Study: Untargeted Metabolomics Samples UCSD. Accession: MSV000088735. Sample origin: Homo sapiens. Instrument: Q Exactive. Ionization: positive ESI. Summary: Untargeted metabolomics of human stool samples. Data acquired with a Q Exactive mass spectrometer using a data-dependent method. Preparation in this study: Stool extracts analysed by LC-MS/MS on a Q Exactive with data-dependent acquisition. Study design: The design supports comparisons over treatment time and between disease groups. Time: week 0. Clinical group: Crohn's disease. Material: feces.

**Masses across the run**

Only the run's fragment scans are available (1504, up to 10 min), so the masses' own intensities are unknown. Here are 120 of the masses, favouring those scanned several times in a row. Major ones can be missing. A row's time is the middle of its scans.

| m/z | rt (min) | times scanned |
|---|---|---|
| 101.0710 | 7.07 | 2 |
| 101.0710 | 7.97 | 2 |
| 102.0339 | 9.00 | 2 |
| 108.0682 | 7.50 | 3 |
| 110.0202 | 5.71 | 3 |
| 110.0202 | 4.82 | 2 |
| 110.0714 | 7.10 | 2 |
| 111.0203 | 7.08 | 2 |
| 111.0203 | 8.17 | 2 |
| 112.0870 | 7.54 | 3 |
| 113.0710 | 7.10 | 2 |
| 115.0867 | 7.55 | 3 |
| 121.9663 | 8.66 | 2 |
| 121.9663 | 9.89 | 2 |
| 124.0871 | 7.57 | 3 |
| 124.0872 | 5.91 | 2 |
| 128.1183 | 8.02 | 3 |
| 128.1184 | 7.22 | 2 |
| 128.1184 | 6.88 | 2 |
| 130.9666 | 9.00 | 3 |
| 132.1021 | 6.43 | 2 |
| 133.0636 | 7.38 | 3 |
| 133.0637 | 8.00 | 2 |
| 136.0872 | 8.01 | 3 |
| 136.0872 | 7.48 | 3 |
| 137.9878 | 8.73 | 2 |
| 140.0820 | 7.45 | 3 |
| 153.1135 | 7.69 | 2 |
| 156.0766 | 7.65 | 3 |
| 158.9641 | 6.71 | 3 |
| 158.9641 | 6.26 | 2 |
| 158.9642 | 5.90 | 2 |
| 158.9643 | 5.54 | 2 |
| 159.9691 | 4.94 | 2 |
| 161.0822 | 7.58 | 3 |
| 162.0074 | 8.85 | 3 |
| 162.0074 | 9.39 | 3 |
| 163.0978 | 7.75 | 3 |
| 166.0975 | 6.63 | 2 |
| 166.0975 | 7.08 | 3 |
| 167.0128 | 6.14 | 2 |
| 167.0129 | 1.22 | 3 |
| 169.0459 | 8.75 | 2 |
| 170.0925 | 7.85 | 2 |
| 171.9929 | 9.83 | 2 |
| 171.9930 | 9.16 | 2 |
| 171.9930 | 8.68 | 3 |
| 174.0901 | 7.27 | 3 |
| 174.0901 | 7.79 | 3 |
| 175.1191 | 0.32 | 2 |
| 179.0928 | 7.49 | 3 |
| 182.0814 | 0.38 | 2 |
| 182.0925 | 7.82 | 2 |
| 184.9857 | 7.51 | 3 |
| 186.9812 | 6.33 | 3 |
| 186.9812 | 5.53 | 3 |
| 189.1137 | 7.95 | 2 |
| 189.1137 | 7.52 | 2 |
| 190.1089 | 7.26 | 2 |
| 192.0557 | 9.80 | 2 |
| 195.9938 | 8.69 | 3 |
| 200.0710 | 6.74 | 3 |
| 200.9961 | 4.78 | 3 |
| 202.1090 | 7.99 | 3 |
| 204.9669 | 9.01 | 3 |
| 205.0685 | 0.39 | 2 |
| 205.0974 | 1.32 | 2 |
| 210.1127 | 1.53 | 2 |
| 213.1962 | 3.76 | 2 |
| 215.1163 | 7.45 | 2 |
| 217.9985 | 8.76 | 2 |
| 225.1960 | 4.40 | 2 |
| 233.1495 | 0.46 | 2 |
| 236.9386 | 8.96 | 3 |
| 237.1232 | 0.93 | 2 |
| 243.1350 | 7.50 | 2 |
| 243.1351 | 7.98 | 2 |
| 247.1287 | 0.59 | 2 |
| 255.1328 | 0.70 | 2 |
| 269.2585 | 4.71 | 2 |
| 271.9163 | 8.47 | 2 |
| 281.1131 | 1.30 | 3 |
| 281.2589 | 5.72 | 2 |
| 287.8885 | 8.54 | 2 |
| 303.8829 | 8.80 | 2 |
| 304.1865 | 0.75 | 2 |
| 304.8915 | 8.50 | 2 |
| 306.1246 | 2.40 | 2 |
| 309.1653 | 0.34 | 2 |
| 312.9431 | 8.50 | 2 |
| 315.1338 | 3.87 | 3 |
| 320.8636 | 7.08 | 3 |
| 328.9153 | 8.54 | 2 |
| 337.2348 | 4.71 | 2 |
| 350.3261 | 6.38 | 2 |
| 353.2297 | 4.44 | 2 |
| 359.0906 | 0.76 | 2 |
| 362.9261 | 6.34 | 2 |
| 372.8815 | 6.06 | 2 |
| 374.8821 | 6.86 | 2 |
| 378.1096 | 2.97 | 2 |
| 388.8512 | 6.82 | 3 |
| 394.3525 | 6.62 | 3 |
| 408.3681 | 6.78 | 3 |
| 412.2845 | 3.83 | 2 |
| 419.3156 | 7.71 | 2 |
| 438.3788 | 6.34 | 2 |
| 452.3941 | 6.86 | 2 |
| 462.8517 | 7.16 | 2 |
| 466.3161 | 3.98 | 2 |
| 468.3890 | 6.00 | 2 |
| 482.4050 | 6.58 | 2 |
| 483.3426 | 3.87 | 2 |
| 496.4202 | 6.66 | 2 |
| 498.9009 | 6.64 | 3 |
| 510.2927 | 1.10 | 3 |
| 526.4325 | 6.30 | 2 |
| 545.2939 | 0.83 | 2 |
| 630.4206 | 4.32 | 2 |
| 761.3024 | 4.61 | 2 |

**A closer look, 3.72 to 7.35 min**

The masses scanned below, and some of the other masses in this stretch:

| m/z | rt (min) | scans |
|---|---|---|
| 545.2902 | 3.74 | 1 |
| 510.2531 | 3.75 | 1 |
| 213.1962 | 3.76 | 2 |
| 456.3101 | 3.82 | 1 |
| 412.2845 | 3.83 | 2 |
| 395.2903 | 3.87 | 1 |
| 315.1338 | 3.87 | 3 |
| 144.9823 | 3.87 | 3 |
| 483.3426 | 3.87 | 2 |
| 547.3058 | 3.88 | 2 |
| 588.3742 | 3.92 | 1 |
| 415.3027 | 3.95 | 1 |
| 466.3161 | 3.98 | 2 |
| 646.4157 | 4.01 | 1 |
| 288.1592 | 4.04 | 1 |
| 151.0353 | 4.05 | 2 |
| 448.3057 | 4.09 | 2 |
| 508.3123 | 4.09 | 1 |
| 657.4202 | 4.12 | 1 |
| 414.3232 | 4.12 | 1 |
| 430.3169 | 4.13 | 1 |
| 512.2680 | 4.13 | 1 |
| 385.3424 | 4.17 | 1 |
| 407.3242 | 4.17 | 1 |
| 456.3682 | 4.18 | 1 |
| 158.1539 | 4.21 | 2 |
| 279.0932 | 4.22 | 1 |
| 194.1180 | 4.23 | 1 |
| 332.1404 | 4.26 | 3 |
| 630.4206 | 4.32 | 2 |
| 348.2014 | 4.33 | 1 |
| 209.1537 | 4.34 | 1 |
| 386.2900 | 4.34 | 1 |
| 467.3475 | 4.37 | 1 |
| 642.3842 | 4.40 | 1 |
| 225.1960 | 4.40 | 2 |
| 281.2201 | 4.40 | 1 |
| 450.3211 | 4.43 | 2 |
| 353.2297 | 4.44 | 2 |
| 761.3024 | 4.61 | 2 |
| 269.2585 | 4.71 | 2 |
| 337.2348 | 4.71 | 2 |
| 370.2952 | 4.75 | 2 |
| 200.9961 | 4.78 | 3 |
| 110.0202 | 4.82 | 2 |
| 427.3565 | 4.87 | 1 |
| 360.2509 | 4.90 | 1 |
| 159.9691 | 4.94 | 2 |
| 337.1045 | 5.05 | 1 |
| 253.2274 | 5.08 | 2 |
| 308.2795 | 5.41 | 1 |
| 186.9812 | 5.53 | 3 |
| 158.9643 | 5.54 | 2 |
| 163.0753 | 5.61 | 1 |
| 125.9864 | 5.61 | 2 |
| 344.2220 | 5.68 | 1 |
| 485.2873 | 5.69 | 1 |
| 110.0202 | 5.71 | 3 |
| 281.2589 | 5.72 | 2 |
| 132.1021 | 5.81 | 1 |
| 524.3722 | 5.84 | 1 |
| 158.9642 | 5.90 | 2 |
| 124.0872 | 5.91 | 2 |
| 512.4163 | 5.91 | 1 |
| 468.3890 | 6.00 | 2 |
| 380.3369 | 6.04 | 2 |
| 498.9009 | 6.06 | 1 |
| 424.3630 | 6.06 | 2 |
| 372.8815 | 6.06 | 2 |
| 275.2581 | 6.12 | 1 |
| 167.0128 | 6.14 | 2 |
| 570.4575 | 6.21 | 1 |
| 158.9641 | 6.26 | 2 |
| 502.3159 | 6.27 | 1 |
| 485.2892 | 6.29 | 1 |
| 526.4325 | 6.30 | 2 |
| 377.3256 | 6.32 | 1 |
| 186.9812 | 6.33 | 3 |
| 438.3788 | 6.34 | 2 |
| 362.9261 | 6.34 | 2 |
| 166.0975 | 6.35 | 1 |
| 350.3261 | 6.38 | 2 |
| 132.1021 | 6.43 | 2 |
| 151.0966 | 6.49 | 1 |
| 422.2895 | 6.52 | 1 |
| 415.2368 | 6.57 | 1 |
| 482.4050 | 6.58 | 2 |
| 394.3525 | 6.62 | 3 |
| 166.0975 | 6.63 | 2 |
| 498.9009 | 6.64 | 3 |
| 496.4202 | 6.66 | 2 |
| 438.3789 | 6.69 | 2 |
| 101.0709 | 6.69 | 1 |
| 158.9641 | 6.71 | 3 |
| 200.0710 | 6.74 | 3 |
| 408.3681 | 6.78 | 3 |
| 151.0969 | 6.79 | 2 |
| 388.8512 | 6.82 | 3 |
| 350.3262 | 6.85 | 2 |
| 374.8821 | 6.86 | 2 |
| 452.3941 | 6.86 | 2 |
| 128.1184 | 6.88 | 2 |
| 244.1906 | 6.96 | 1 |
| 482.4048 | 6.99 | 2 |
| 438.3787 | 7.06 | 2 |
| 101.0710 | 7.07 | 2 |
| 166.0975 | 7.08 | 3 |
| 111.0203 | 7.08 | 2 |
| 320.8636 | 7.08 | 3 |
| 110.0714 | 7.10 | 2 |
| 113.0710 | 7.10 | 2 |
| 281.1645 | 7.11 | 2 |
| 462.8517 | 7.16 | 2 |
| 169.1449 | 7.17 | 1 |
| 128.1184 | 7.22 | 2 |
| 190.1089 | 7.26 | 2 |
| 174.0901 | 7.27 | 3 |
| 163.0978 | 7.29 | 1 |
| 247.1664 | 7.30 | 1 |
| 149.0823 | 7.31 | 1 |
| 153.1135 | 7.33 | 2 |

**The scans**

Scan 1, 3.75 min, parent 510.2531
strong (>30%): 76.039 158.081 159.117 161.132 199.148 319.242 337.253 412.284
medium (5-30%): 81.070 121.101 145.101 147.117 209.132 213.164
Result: Best ion formula, uncertain: C26H40NO7S+. Confidence 0.63.
Peak formulas, by exact mass: 76.039 = C2H6NO2+ | 81.070 = C6H9+ | 121.101 = C9H13+ | 145.101 = C11H13+ | 147.117 = C11H15+ | 158.081 = C7H12NO3+ | 159.117 = C12H15+ | 161.132 = C12H17+ | 199.148 = C15H19+ | 209.132 = C16H17+ | 213.164 = C16H21+ | 319.242 = C24H31+ | 337.253 = C24H33O+ | 412.284 = C26H38NO3+ (loss of H2O4S)

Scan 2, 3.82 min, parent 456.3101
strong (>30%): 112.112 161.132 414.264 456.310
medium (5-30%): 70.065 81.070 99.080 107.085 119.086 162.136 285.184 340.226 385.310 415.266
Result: Neutral losses: C3H6 to 414.264. Ranked ion formulas (unconfirmed): C28H42NO4+ 0.64. If right, neutral C28H41NO4, [M+H]+. If C28H42NO4+: peaks explained: 414.264 C25H36NO4+, 385.310 C26H41O2+, 340.226 C22H30NO2+, 285.184 C19H25O2+, 161.132 C12H17+, 119.086 C9H11+, 112.112 C7H14N+, 107.085 C8H11+, 99.080 C6H11O+, 81.070 C6H9+, 70.065 C4H8N+. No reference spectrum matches.

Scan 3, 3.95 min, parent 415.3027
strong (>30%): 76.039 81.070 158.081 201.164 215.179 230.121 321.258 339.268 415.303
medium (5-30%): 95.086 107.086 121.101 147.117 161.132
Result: By mass alone: 161.132 C12H17+, 158.081 C7H12NO3+, 147.117 C11H15+, 121.101 C9H13+, 107.086 C8H11+, 95.086 C7H11+, 81.070 C6H9+, 76.039 C2H6NO2+. No formula scored well. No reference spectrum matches.

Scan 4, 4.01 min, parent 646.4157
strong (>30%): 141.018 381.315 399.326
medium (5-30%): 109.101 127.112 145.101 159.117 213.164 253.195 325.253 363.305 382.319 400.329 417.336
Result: C33H60NO11+; most likely C33H56O11 as [M+NH4]+. No structure assigned. Confidence 0.96. Class: Steroids and steroid derivatives.
Peak formulas, by exact mass: 109.101 = C8H13+ | 127.112 = C8H15O+ | 141.018 = C6H5O4+ | 145.101 = C11H13+ | 159.117 = C12H15+ | 213.164 = C16H21+ | 253.195 = C19H25+ | 325.253 = C23H33O+ | 417.336 = C27H45O3+

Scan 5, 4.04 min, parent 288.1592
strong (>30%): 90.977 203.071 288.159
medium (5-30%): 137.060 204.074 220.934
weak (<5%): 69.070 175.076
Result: Ion formula C17H22NO3+; adduct and structure open.

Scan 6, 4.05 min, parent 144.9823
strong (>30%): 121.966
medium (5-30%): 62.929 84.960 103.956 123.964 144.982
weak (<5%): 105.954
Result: Reads as inorganic or metal-containing ion. Confidence 0.80.

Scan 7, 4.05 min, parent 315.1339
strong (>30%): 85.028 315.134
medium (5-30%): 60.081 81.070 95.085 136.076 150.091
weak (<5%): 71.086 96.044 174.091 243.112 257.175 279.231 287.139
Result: C17H19N2O4+; most likely C17H18N2O4 as [M+H]+. No structure assigned. This scan alone may not settle the call. Confidence 0.75.
Peak formulas, by exact mass: 60.081 = C3H10N+ | 71.086 = C5H11+ | 81.070 = C6H9+ | 85.028 = C4H5O2+ | 95.085 = C7H11+ | 96.044 = C5H6NO+ | 136.076 = C8H10NO+ | 150.091 = C9H12NO+ | 174.091 = C11H12NO+ | 243.112 = C14H15N2O2+ (loss of C3H4O2) | 287.139 = C16H19N2O3+ (loss of CO) | 315.134 = C17H19N2O4+ (precursor)
Possible structures for C17H18N2O4 [M+H]+ (probability): CC(=O)c1ccc(NC(=O)c2noc3c2CC(O)CCC3)cc1 (in silico), p=0.04 | CC(=O)c1ccc(NC(=O)c2noc3c2CCCCC3)cc1O (in silico), p=0.03 | CC(=O)c1ccc(NC(=O)c2noc3c2CCCC(O)C3)cc1 (in silico), p=0.03 | other, p=0.90

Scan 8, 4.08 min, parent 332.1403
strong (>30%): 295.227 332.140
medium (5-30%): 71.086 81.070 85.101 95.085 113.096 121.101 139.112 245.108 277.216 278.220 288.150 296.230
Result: C17H19FN3O3+; most likely C17H18FN3O3 as [M+H]+. No structure assigned. Confidence 0.90. Class: Quinolines and derivatives. This scan alone may not settle the call.
Peak formulas, by exact mass: 71.086 = C5H11+ | 81.070 = C6H9+ | 85.101 = C6H13+ | 95.085 = C7H11+ | 113.096 = C7H13O+ | 121.101 = C9H13+ | 139.112 = C9H15O+ | 245.108 = C14H14FN2O+ (loss of C3H5NO2) | 288.150 = C16H19FN3O+ (loss of CO2) | 332.140 = C17H19FN3O3+ (precursor)

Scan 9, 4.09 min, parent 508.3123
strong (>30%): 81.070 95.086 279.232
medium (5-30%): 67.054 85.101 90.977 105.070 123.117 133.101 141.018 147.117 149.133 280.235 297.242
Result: C24H46NO10+; most likely C24H42O10 as [M+NH4]+. No structure assigned. This scan alone may not settle the call. Confidence 0.80.
Peak formulas, by exact mass: 67.054 = C5H7+ | 81.070 = C6H9+ | 85.101 = C6H13+ | 95.086 = C7H11+ | 105.070 = C8H9+ | 123.117 = C9H15+ | 133.101 = C10H13+ | 141.018 = C6H5O4+ | 147.117 = C11H15+ | 149.133 = C11H17+ | 279.232 = C18H31O2+ | 297.242 = C18H33O3+
Possible structures for C24H42O10 [M+NH4]+ (probability): 12-Hydroxy-13-O-glucuronoside-octadec-9Z-enoate, CCCCCC(O)C(CC=CCCCCCCCC(=O)O)OC1OC(C(=O)O)C(O)C(O)C1O, p=0.08 | 12-O-Glucuronoside-13-hydroxyoctadec-9Z-enoate, CCCCCC(OC1OC(C(=O)O)C(O)C(O)C1O)C(O)CC=CCCCCCCCC(=O)O, p=0.08 | 9-Hydroxy-10-O-glucuronoside-12Z-octadecenoate, CCCCCC=CCC(OC1OC(C(=O)O)C(O)C(O)C1O)C(O)CCCCCCCC(=O)O, p=0.04 | 10-Hydroxy-octadec-12Z-enoate-9-glucuronide, CCCCCC=CCC(O)C(CCCCCCCC(=O)O)OC1OC(C(=O)O)C(O)C(O)C1O, p=0.03 | other, p=0.77

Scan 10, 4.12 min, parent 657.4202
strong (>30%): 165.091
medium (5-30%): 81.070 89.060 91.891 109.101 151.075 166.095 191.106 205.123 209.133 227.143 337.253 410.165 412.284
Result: By mass alone: 165.091 C10H13O2+, 151.075 C9H11O2+, 109.101 C8H13+, 89.060 C4H9O2+, 81.070 C6H9+. No formula scored well. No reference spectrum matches.

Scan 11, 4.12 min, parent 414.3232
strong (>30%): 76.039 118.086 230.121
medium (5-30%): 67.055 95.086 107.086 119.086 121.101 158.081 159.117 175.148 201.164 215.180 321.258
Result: By mass alone: 159.117 C12H15+, 158.081 C7H12NO3+, 121.101 C9H13+, 119.086 C9H11+, 118.086 C5H12NO2+, 107.086 C8H11+, 95.086 C7H11+, 76.039 C2H6NO2+, 67.055 C5H7+. No formula scored well. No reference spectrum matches.

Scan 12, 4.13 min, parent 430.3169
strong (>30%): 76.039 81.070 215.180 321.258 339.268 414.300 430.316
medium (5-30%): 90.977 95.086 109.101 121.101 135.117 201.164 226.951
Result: Best ion formula, uncertain: C23H44NO6+. This scan alone may not settle the call. Confidence 0.88.
Peak formulas, by exact mass: 76.039 = C2H6NO2+ | 81.070 = C6H9+ | 95.086 = C7H11+ | 109.101 = C8H13+ | 121.101 = C9H13+ | 135.117 = C10H15+ | 201.164 = C15H21+ | 215.180 = C16H23+ | 430.316 = C23H44NO6+ (precursor)

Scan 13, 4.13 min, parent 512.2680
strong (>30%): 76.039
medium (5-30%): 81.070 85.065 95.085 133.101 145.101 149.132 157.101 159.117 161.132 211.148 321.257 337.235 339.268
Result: C26H42NO7S+; most likely C26H41NO7S as [M+H]+. No structure assigned. Confidence 0.71.
Peak formulas, by exact mass: 76.039 = C2H6NO2+ | 81.070 = C6H9+ | 85.065 = C5H9O+ | 95.085 = C7H11+ | 133.101 = C10H13+ | 145.101 = C11H13+ | 149.132 = C11H17+ | 157.101 = C12H13+ | 159.117 = C12H15+ | 161.132 = C12H17+ | 211.148 = C16H19+ | 339.268 = C24H35O+
Possible structures (probability): CC(CCC(=O)NCC(=O)O)C1CCC2C3CC=C4CC(OS(=O)(=O)O)CCC4(C)C3CCC12C as [M+H]+, p=0.27 | CC(CCC(=O)NCC(=O)O)C1CCC2C3C(O)CC4CC(OS(=O)(=O)O)CCC4(C)C3CCC12C as [M+H-H2O]+, p=0.05 | other, p=0.68

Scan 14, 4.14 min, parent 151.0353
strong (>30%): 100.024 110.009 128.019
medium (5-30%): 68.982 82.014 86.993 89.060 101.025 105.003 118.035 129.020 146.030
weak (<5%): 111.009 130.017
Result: Likely magnesium adduct ion: MgC5H7N2O2+. Confidence 0.79.

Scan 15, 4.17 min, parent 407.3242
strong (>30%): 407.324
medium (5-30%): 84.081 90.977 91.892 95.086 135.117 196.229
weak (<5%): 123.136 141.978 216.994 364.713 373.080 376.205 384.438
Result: Ion formula C22H44N2NaO3+; adduct and structure open. This ion alone may not settle the call.

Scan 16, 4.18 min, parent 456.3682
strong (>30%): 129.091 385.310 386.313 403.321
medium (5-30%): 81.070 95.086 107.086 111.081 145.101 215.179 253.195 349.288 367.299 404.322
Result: [M+NH4]+ of C26H46O5; a weak lead is CC(O)C(O)CCC(C)C1CCC2C3C(O)CC4CC(O)CCC4(C)C3CC(O)C12C or something close to it. Confidence 0.52. Class: Steroids and steroid derivatives.
Peak formulas, by exact mass: 81.070 = C6H9+ | 95.086 = C7H11+ | 107.086 = C8H11+ | 111.081 = C7H11O+ | 129.091 = C7H13O2+ | 145.101 = C11H13+ | 215.179 = C16H23+ | 367.299 = C26H39O+ | 385.310 = C26H41O2+ | 403.321 = C26H43O3+ (loss of 2 H2O + NH3)
Possible structures for C26H46O5 [M+NH4]+ (probability): CC(O)C(O)CCC(C)C1CCC2C3C(O)CC4CC(O)CCC4(C)C3CC(O)C12C, p=0.22 | CC(CCC(O)CCO)C1CCC2C3C(O)CC4CC(O)CCC4(C)C3CC(O)C12C, p=0.13 | other, p=0.65

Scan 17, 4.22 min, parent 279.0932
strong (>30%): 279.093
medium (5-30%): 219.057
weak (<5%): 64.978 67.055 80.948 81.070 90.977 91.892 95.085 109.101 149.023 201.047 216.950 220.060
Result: Best ion formula, uncertain: C18H16OP+.

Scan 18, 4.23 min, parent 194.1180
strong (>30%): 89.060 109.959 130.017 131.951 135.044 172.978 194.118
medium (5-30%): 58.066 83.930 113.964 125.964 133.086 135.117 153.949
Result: Best ion formula, uncertain: C11H16NO2+. This scan alone may not settle the call. Some main peaks are unassigned, so the spectrum may be mixed.

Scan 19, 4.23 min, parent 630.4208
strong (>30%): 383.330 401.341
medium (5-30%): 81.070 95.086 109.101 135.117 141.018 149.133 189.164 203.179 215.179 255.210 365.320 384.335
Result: C33H60NO10+; most likely C33H56O10 as [M+NH4]+. No structure assigned. Confidence 0.95.
Peak formulas, by exact mass: 81.070 = C6H9+ | 95.086 = C7H11+ | 109.101 = C8H13+ | 135.117 = C10H15+ | 141.018 = C6H5O4+ | 149.133 = C11H17+ | 189.164 = C14H21+ | 203.179 = C15H23+ | 215.179 = C16H23+ | 255.210 = C19H27+ | 401.341 = C27H45O2+

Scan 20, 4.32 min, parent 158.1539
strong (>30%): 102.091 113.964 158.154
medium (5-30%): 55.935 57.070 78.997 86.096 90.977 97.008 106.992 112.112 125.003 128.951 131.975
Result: Ion formula C9H20NO+; adduct and structure open.

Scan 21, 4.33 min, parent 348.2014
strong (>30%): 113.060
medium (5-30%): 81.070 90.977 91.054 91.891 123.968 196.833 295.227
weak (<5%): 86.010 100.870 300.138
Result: [M+NH4]+ of C16H26O7; best candidate, uncertain: Tetraethylene glycol dimethacrylate, C=C(C)C(=O)OCCOCCOCCOCCOC(=O)C(=C)C. Confidence 0.63.
Peak formulas, by exact mass: 81.070 = C6H9+ | 91.054 = C7H7+ | 113.060 = C6H9O2+
Possible structures for C16H26O7 [M+NH4]+ (probability): Tetraethylene glycol dimethacrylate, C=C(C)C(=O)OCCOCCOCCOCCOC(=O)C(=C)C, p=0.63 | other, p=0.37

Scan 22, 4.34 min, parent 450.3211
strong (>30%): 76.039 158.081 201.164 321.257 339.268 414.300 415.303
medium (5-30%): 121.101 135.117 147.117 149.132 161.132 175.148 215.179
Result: Putatively Glycoursodeoxycholic acid (C26H43NO5, [M+H]+): CC(CCC(=O)NCC(=O)O)C1CCC2C3C(O)CC4CC(O)CCC4(C)C3CCC12C.
Peak formulas, by exact mass: 76.039 = C2H6NO2+ | 121.101 = C9H13+ | 135.117 = C10H15+ | 147.117 = C11H15+ | 149.132 = C11H17+ | 158.081 = C7H12NO3+ (*C(C)CCC(=O)NCC(=O)O) | 161.132 = C12H17+ | 175.148 = C13H19+ | 201.164 = C15H21+ | 215.179 = C16H23+ | 321.257 = C24H33+ | 339.268 = C24H35O+ | 414.300 = C26H40NO3+ (loss of 2 H2O)

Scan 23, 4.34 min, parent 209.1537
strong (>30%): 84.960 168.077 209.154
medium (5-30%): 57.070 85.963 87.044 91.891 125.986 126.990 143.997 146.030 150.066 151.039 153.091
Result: Best ion formula, uncertain: C13H21O2+. This ion alone may not settle the call.

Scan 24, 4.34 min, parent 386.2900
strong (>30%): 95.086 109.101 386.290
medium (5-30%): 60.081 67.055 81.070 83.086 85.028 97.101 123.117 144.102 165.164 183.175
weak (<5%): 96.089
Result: C21H40NO5+; most likely C21H39NO5 as [M+H]+. No structure assigned. Confidence 0.84.
Peak formulas, by exact mass: 60.081 = C3H10N+ | 67.055 = C5H7+ | 81.070 = C6H9+ | 83.086 = C6H11+ | 85.028 = C4H5O2+ | 95.086 = C7H11+ | 97.101 = C7H13+ | 109.101 = C8H13+ | 123.117 = C9H15+ | 144.102 = C7H14NO2+ | 165.164 = C12H21+ | 183.175 = C12H23O+ | 386.290 = C21H40NO5+ (precursor)

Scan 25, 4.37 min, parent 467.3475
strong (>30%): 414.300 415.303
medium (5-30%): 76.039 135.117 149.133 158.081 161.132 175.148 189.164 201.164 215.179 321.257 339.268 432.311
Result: Comes out with scan 22, and the two masses fit one molecule, C26H43NO5, as [M+H]+ there and [M+NH4]+ here. [M+NH4]+ of C26H43NO5; probably Glycoursodeoxycholic acid, CC(CCC(=O)NCC(=O)O)C1CCC2C3C(O)CC4CC(O)CCC4(C)C3CCC12C or a near isomer. Confidence 0.84.
Peak formulas, by exact mass: 76.039 = C2H6NO2+ | 135.117 = C10H15+ | 149.133 = C11H17+ | 158.081 = C7H12NO3+ | 161.132 = C12H17+ | 175.148 = C13H19+ | 189.164 = C14H21+ | 201.164 = C15H21+ | 215.179 = C16H23+ | 321.257 = C24H33+ | 339.268 = C24H35O+ | 414.300 = C26H40NO3+ (loss of 2 H2O + NH3) | 432.311 = C26H42NO4+ (loss of H2O + NH3)

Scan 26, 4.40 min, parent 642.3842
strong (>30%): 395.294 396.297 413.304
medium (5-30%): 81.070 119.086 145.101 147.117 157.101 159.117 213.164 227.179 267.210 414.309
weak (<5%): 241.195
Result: By mass alone: 159.117 C12H15+, 157.101 C12H13+, 147.117 C11H15+, 145.101 C11H13+, 119.086 C9H11+, 81.070 C6H9+. No formula scored well. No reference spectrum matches.

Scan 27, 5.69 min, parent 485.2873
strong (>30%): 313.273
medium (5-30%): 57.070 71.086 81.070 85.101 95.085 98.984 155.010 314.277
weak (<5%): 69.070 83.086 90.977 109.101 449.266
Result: C22H45O9P, [M+H]+: LPG 16:0 or an isomer (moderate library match).
Peak formulas, by exact mass: 109.101 = C8H13+ | 155.010 = C3H8O5P+ | 313.273 = C19H37O3+ | 449.266 = C22H42O7P+ (loss of 2 H2O)

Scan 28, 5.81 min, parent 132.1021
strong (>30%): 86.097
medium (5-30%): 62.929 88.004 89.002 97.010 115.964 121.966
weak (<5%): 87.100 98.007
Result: C6H14NO2+; most likely C6H13NO2 as [M+H]+. No structure assigned. Confidence 0.99. Class: Carboxylic acids and derivatives.
Peak formulas, by exact mass: 86.097 = C5H12N+ (loss of CH2O2)
Possible structures for C6H13NO2 [M+H]+ (probability): Leucine, CC(C)CC(N)C(=O)O, p=0.13 | Isoleucine, CCC(C)C(N)C(=O)O, p=0.06 | Norleucine, CCCCC(N)C(=O)O, p=0.04 | other, p=0.77

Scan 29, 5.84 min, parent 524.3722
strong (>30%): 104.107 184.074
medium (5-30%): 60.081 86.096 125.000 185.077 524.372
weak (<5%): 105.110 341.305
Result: LPC 18:0, C26H54NO7P, [M+H]+; lysophosphatidylcholine by its class-specific fragments.
Peak formulas, by exact mass: 60.081 = C3H10N+ | 86.096 = C5H12N+ | 104.107 = C5H14NO+ | 125.000 = C2H6O4P+ | 184.074 = C5H15NO4P+ | 524.372 = C26H55NO7P+ (precursor)

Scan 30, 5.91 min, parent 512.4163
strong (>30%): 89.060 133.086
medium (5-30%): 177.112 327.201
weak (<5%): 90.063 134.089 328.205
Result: C26H58NO8+; most likely C26H54O8 as [M+NH4]+. No structure assigned. Confidence 0.96.
Peak formulas, by exact mass: 89.060 = C4H9O2+ | 133.086 = C6H13O3+ | 177.112 = C8H17O4+ | 327.201 = C14H31O8+

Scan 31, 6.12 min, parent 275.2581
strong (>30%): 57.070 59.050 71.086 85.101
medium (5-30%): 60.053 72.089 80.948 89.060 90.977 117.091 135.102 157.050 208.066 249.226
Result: C16H35O3+; most likely C16H34O3 as [M+H]+. No structure assigned. Confidence 0.96.
Peak formulas, by exact mass: 57.070 = C4H9+ | 59.050 = C3H7O+ | 71.086 = C5H11+ | 85.101 = C6H13+ | 117.091 = C6H13O2+ | 135.102 = C6H15O3+
Possible structures for C16H34O3 [M+H]+ (probability): 1-(1-decoxypropan-2-yloxy)propan-2-ol, CCCCCCCCCCOCC(C)OCC(C)O, p=0.36 | 2-(2-dodecoxyethoxy)ethanol, CCCCCCCCCCCCOCCOCCO, p=0.08 | 2-(2-decoxypropoxy)propan-1-ol, CCCCCCCCCCOC(C)COC(C)CO, p=0.04 | other, p=0.52

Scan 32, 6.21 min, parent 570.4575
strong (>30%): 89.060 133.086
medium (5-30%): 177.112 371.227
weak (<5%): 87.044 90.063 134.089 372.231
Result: C29H64NO9+; most likely C29H60O9 as [M+NH4]+. No structure assigned. Confidence 0.96.
Peak formulas, by exact mass: 89.060 = C4H9O2+ | 133.086 = C6H13O3+ | 177.112 = C8H17O4+ | 371.227 = C16H35O9+
Possible structures for C29H60O9 [M+NH4]+ (probability): CCCCCCCCCCCC(C)OCCOCCOCCOCCOCCOCCOCCOCCO, p=0.26 | CCCCCCCCCCCCCOCCOCCOCCOCCOCCOCCOCCOCCO, p=0.14 | CCCCCCCCCCC(CC)OCCOCCOCCOCCOCCOCCOCCOCCO (in silico), p=0.04 | CCCCCCC(CCCCCC)OCCOCCOCCOCCOCCOCCOCCOCCO (in silico), p=0.03 | other, p=0.53

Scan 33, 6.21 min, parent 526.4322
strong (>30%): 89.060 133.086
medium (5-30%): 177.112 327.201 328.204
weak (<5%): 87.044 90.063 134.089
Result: C27H60NO8+; most likely C27H56O8 as [M+NH4]+. No structure assigned. Confidence 0.99.
Peak formulas, by exact mass: 327.201 = C14H31O8+
Possible structures for C27H56O8 [M+NH4]+ (probability): CCCCCCCCCCCCCOCCOCCOCCOCCOCCOCCOCCO, p=0.19 | CCCCCCCCCCCC(C)OCCOCCOCCOCCOCCOCCOCCO (in silico), p=0.10 | other, p=0.71

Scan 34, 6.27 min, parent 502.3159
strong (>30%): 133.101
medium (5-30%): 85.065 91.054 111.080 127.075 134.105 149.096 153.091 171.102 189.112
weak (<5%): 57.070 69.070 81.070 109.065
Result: [M+NH4]+ of C29H40O6; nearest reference CCCc1ccc(C2OC(C(O)CO)C3OC(c4ccc(CCC)cc4)OC(CCC)C3O2)cc1, or a close isomer.
Peak formulas, by exact mass: 85.065 = C5H9O+ | 91.054 = C7H7+ | 109.065 = C7H9O+ | 133.101 = C10H13+ | 149.096 = C10H13O+ | 153.091 = C9H13O2+ | 171.102 = C9H15O3+ | 189.112 = C9H17O4+

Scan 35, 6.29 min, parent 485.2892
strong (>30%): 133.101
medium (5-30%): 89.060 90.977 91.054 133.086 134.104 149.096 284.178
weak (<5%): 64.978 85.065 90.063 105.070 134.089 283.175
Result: Comes out with scan 34, and together they fit one molecule, C29H40O6, as [M+NH4]+ there and [M+H]+ here. Level 3: C29H40O6 | [M+H]+ | CCCc1ccc(C2OC(C(O)CO)C3OC(c4ccc(CCC)cc4)OC(CCC)C3O2)cc1 or isomer.
Peak formulas, by exact mass: 91.054 = C7H7+ | 105.070 = C8H9+ | 133.101 = C10H13+ | 149.096 = C10H13O+

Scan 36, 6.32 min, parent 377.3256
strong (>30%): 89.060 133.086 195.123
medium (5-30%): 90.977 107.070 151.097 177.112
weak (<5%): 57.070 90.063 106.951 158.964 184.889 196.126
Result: C21H45O5+; most likely C21H44O5 as [M+H]+. No structure assigned. Confidence 0.99. Class: Organooxygen compounds.
Peak formulas, by exact mass: 107.070 = C4H11O3+ | 151.097 = C6H15O4+ | 195.123 = C8H19O5+
Possible structures for C21H44O5 [M+H]+ (probability): 2-[2-[2-(2-tridecoxyethoxy)ethoxy]ethoxy]ethanol, CCCCCCCCCCCCCOCCOCCOCCOCCO, p=0.46 | 2-[2-[2-[2-(11-methyldodecoxy)ethoxy]ethoxy]ethoxy]ethanol, CC(C)CCCCCCCCCCOCCOCCOCCOCCO, p=0.03 | other, p=0.51

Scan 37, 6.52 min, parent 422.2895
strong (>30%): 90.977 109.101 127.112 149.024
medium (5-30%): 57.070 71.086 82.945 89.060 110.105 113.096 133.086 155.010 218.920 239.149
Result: Ion formula C24H40NO5+; adduct and structure open. Confidence 0.94.
Peak formulas, by exact mass: 57.070 = C4H9+ | 71.086 = C5H11+ | 109.101 = C8H13+ | 113.096 = C7H13O+ | 127.112 = C8H15O+ | 149.024 = C8H5O3+
Possible structures for C24H36O5 [M+NH4]+ (probability): CCCCC(CC)COC(=O)c1ccccc1C(=O)OCC(CC)CCC(C)=O (in silico), p=0.11 | other, p=0.89

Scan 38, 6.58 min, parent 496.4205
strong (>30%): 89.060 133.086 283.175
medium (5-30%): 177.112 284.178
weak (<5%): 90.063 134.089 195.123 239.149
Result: C26H58NO7+; most likely C26H54O7 as [M+NH4]+. No structure assigned. Confidence 0.92.
Peak formulas, by exact mass: 283.175 = C12H27O7+

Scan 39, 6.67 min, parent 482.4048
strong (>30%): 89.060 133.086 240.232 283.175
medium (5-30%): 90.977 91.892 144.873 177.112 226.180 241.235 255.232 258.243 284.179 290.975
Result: Ion formula C25H56NO7+; adduct and structure open. Confidence 0.98.
Peak formulas, by exact mass: 226.180 = C13H24NO2+ | 240.232 = C15H30NO+ | 255.232 = C16H31O2+ | 258.243 = C15H32NO2+ | 283.175 = C12H27O7+

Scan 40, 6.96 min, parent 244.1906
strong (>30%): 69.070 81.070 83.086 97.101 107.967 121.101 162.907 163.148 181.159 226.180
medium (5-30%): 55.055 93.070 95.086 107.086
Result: C13H26NO3+; most likely C13H25NO3 as [M+H]+. No structure assigned. Confidence 0.93. Class: Fatty Acyls.
Peak formulas, by exact mass: 55.055 = C4H7+ | 69.070 = C5H9+ | 81.070 = C6H9+ | 83.086 = C6H11+ | 93.070 = C7H9+ | 95.086 = C7H11+ | 97.101 = C7H13+ | 107.086 = C8H11+ | 121.101 = C9H13+ | 163.148 = C12H19+ | 181.159 = C12H21O+ (loss of CH5NO2) | 226.180 = C13H24NO2+ (loss of H2O)
Possible structures for C13H25NO3 [M+H]+ (probability): 13-amino-13-oxotridecanoic acid, NC(=O)CCCCCCCCCCCC(=O)O (in silico), p=0.13 | other, p=0.87

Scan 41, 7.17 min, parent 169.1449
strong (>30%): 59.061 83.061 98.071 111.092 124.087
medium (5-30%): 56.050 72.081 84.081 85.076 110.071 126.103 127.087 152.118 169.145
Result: Ion formula C8H17N4+; adduct and structure open. Confidence 0.99.
Peak formulas, by exact mass: 56.050 = C3H6N+ | 59.061 = C2H7N2+ | 72.081 = C4H10N+ (loss of C4H7N3) | 83.061 = C4H7N2+ (loss of C4H10N2) | 84.081 = C5H10N+ (loss of C3H7N3) | 85.076 = C4H9N2+ (loss of C4H8N2) | 98.071 = C4H8N3+ (loss of C4H9N) | 110.071 = C5H8N3+ (loss of C3H9N) | 111.092 = C6H11N2+ (loss of C2H6N2) | 124.087 = C6H10N3+ (loss of C2H7N) | 126.103 = C6H12N3+ (loss of C2H5N) | 152.118 = C8H14N3+ (loss of NH3) | 169.145 = C8H17N4+ (precursor)

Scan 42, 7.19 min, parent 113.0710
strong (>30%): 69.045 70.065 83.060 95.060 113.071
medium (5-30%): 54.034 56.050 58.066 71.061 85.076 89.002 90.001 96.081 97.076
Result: Ion formula C5H9N2O+; adduct and structure open. Confidence 1.00.
Peak formulas, by exact mass: 54.034 = C3H4N+ (loss of C2H5NO) | 56.050 = C3H6N+ (loss of C2H3NO) | 58.066 = C3H8N+ (loss of C2HNO) | 69.045 = C3H5N2+ (loss of C2H4O) | 70.065 = C4H8N+ (loss of HNCO) | 71.061 = C3H7N2+ (loss of C2H2O) | 83.060 = C4H7N2+ (loss of CH2O) | 85.076 = C4H9N2+ (loss of CO) | 95.060 = C5H7N2+ (loss of H2O) | 113.071 = C5H9N2O+ (precursor)

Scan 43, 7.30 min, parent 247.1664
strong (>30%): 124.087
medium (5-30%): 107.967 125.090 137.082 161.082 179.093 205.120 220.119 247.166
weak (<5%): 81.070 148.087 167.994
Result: Ion formula C12H19N6+; adduct and structure open. Confidence 0.97.
Peak formulas, by exact mass: 124.087 = C6H10N3+ | 137.082 = C6H9N4+ | 148.087 = C8H10N3+ (loss of C4H9N3) | 161.082 = C8H9N4+ (loss of C4H10N2) | 205.120 = C9H13N6+ (loss of C3H6) | 247.166 = C12H19N6+ (precursor)

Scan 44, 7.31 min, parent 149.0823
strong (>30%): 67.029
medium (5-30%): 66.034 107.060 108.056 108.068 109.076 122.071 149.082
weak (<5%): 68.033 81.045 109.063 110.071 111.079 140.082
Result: Ion formula C7H9N4+; adduct and structure open. Confidence 1.00.
Peak formulas, by exact mass: 66.034 = C4H4N+ (loss of C3H5N3) | 67.029 = C3H3N2+ (loss of C4H6N2) | 107.060 = C6H7N2+ (loss of CH2N2) | 108.056 = C5H6N3+ (loss of C2H3N) | 108.068 = C6H8N2+• | 109.076 = C6H9N2+ (loss of CN2) | 122.071 = C6H8N3+ (loss of HCN) | 149.082 = C7H9N4+ (precursor)

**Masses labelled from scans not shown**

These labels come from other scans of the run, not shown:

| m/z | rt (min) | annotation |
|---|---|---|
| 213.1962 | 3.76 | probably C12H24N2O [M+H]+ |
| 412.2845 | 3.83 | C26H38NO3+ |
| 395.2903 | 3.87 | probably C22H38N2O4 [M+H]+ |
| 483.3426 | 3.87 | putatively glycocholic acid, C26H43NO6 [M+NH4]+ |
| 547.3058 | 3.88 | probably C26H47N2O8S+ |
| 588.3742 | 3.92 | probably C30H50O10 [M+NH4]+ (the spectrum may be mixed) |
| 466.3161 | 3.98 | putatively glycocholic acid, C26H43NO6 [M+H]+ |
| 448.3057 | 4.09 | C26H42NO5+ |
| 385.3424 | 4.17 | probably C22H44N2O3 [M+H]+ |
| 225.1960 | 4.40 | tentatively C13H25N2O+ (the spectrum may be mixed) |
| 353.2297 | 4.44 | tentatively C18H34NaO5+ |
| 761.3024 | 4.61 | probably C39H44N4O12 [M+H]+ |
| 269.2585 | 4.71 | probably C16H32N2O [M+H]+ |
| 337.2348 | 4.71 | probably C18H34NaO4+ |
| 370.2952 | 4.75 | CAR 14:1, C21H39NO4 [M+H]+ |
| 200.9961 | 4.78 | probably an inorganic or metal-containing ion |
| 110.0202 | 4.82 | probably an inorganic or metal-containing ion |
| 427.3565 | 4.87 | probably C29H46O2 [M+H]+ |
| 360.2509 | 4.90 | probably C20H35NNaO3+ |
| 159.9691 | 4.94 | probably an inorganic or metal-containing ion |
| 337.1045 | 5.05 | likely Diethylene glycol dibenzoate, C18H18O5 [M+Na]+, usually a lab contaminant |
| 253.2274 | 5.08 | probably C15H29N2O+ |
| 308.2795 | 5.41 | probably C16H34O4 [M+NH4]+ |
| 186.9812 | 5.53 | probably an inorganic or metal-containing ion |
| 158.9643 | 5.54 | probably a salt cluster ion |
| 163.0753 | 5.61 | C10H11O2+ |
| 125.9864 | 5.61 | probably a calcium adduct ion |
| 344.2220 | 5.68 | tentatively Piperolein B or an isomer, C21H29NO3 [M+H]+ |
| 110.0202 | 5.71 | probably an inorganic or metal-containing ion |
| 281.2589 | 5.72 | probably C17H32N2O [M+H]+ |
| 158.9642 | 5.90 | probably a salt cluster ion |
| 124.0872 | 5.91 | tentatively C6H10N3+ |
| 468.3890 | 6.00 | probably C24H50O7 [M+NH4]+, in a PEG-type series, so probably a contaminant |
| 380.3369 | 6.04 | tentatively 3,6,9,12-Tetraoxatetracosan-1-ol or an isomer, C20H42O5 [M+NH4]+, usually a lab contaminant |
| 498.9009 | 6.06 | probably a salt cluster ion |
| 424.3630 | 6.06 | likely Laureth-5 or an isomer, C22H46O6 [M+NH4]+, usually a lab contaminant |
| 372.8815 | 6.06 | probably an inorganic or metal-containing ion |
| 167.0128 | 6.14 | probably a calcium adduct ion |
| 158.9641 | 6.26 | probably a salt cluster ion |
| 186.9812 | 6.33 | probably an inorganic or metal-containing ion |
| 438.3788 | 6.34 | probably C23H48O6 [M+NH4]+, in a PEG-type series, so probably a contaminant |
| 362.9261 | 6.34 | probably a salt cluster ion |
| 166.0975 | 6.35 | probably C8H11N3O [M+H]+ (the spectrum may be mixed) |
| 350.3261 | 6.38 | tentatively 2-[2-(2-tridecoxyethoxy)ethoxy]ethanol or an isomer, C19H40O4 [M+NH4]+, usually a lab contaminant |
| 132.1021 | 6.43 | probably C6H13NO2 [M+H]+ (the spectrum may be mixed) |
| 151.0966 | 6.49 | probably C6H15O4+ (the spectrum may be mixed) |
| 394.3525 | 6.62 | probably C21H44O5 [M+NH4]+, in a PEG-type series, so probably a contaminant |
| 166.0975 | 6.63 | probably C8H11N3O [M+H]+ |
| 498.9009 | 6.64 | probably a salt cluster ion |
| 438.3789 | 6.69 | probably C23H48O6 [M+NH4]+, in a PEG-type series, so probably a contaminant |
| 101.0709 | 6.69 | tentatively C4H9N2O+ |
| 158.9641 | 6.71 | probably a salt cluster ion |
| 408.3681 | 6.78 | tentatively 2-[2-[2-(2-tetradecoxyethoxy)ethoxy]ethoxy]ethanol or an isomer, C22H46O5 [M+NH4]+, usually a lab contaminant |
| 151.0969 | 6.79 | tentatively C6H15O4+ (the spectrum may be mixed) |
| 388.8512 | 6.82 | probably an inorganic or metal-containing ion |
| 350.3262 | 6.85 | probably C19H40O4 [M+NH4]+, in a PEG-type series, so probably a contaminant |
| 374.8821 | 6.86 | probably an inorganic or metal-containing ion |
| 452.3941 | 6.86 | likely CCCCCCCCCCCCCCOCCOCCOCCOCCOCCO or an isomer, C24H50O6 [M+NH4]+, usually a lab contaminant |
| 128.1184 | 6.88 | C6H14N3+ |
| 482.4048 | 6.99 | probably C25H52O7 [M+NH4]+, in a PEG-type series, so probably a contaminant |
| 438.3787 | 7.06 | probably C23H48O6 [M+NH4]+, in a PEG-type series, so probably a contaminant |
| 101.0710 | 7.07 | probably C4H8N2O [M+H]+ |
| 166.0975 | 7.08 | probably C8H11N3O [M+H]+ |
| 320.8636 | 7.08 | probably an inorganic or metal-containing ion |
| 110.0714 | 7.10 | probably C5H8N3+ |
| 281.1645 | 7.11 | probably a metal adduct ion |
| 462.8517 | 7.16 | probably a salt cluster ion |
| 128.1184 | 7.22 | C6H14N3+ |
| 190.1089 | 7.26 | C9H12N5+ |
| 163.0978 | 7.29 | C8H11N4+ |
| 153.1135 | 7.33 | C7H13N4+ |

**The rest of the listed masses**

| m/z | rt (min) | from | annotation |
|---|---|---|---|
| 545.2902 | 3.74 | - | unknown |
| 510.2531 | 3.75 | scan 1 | tentatively C26H40NO7S+ |
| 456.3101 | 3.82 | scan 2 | unknown |
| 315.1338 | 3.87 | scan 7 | probably C17H18N2O4 [M+H]+ |
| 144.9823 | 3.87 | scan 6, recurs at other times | probably an inorganic or metal-containing ion (perhaps background, or a peak's tail) |
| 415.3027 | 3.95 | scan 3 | unknown |
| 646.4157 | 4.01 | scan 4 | probably C33H56O11 [M+NH4]+ |
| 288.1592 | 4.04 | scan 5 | probably C17H22NO3+ |
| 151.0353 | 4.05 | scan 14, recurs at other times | probably a magnesium adduct ion (perhaps background, or a peak's tail) |
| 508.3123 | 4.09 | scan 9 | probably C24H42O10 [M+NH4]+ |
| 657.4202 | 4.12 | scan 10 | unknown |
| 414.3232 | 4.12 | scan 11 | unknown |
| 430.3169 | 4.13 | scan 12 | tentatively C23H44NO6+ |
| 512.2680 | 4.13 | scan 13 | probably C26H41NO7S [M+H]+ |
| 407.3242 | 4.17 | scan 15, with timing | probably [M+Na]+ of the molecule that gives 385.3424 (C22H44N2O3) |
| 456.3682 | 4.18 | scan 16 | tentatively CC(O)C(O)CCC(C)C1CCC2C3C(O)CC4CC(O)CCC4(C)C3CC(O)C12C or an isomer, C26H46O5 [M+NH4]+ |
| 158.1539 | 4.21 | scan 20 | probably C9H20NO+ |
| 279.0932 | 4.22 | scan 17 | tentatively C18H16OP+ |
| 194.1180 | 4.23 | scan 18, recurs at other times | tentatively C11H16NO2+ (the spectrum may be mixed) (perhaps background, or a peak's tail) |
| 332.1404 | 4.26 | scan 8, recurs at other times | probably C17H18FN3O3 [M+H]+ (perhaps background, or a peak's tail) |
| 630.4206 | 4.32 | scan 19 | probably C33H56O10 [M+NH4]+ |
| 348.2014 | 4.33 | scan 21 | tentatively Tetraethylene glycol dimethacrylate, C16H26O7 [M+NH4]+, usually a lab contaminant |
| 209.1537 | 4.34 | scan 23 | tentatively C13H21O2+ |
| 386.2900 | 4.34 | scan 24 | probably C21H39NO5 [M+H]+ |
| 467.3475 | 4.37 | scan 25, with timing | probably [M+NH4]+ of the molecule that gives 450.3211 (putatively Glycoursodeoxycholic acid) |
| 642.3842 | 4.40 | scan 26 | unknown |
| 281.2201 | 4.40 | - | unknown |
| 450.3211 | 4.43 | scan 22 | putatively Glycoursodeoxycholic acid, C26H43NO5 [M+H]+ |
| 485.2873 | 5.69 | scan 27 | tentatively LPG 16:0 or an isomer, C22H45O9P [M+H]+ |
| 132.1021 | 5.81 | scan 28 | probably C6H13NO2 [M+H]+ |
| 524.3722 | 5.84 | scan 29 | LPC 18:0, C26H54NO7P [M+H]+ |
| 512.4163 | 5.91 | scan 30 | probably C26H54O8 [M+NH4]+, in a PEG-type series, so probably a contaminant |
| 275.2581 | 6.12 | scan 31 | probably C16H34O3 [M+H]+ |
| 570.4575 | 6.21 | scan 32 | probably C29H60O9 [M+NH4]+, in a PEG-type series, so probably a contaminant |
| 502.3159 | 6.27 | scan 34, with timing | probably [M+NH4]+ of the molecule that gives 485.2892 (C29H40O6) |
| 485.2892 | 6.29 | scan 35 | tentatively CCCc1ccc(C2OC(C(O)CO)C3OC(c4ccc(CCC)cc4)OC(CCC)C3O2)cc1 or an isomer, C29H40O6 [M+H]+ |
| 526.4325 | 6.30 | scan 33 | probably C27H56O8 [M+NH4]+, in a PEG-type series, so probably a contaminant |
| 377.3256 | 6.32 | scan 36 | probably C21H44O5 [M+H]+ |
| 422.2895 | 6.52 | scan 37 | C24H40NO5+ |
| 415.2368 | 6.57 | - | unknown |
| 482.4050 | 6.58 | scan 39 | C25H56NO7+, in a PEG-type series, so probably a contaminant |
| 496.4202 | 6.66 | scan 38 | probably C26H54O7 [M+NH4]+, in a PEG-type series, so probably a contaminant |
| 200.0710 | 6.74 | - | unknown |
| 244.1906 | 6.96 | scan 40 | probably C13H25NO3 [M+H]+ |
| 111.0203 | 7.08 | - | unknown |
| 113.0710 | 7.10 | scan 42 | C5H9N2O+ |
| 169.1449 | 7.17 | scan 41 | C8H17N4+ |
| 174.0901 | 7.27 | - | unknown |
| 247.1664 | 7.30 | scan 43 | C12H19N6+ |
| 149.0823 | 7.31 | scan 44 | C7H9N4+ |

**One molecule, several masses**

- At 4.17 min, 2 masses probably come from one molecule, C22H44N2O3: 385.3424 [M+H]+ and 407.3242 [M+Na]+.
- At 4.43 min, 2 masses probably come from one molecule, putatively Glycoursodeoxycholic acid (C26H43NO5): 450.3211 [M+H]+ and 467.3475 [M+NH4]+.
- At 6.29 min, 2 masses probably come from one molecule, tentatively CCCc1ccc(C2OC(C(O)CO)C3OC(c4ccc(CCC)cc4)OC(CCC)C3O2)cc1 or an isomer (C29H40O6): 485.2892 [M+H]+ and 502.3159 [M+NH4]+.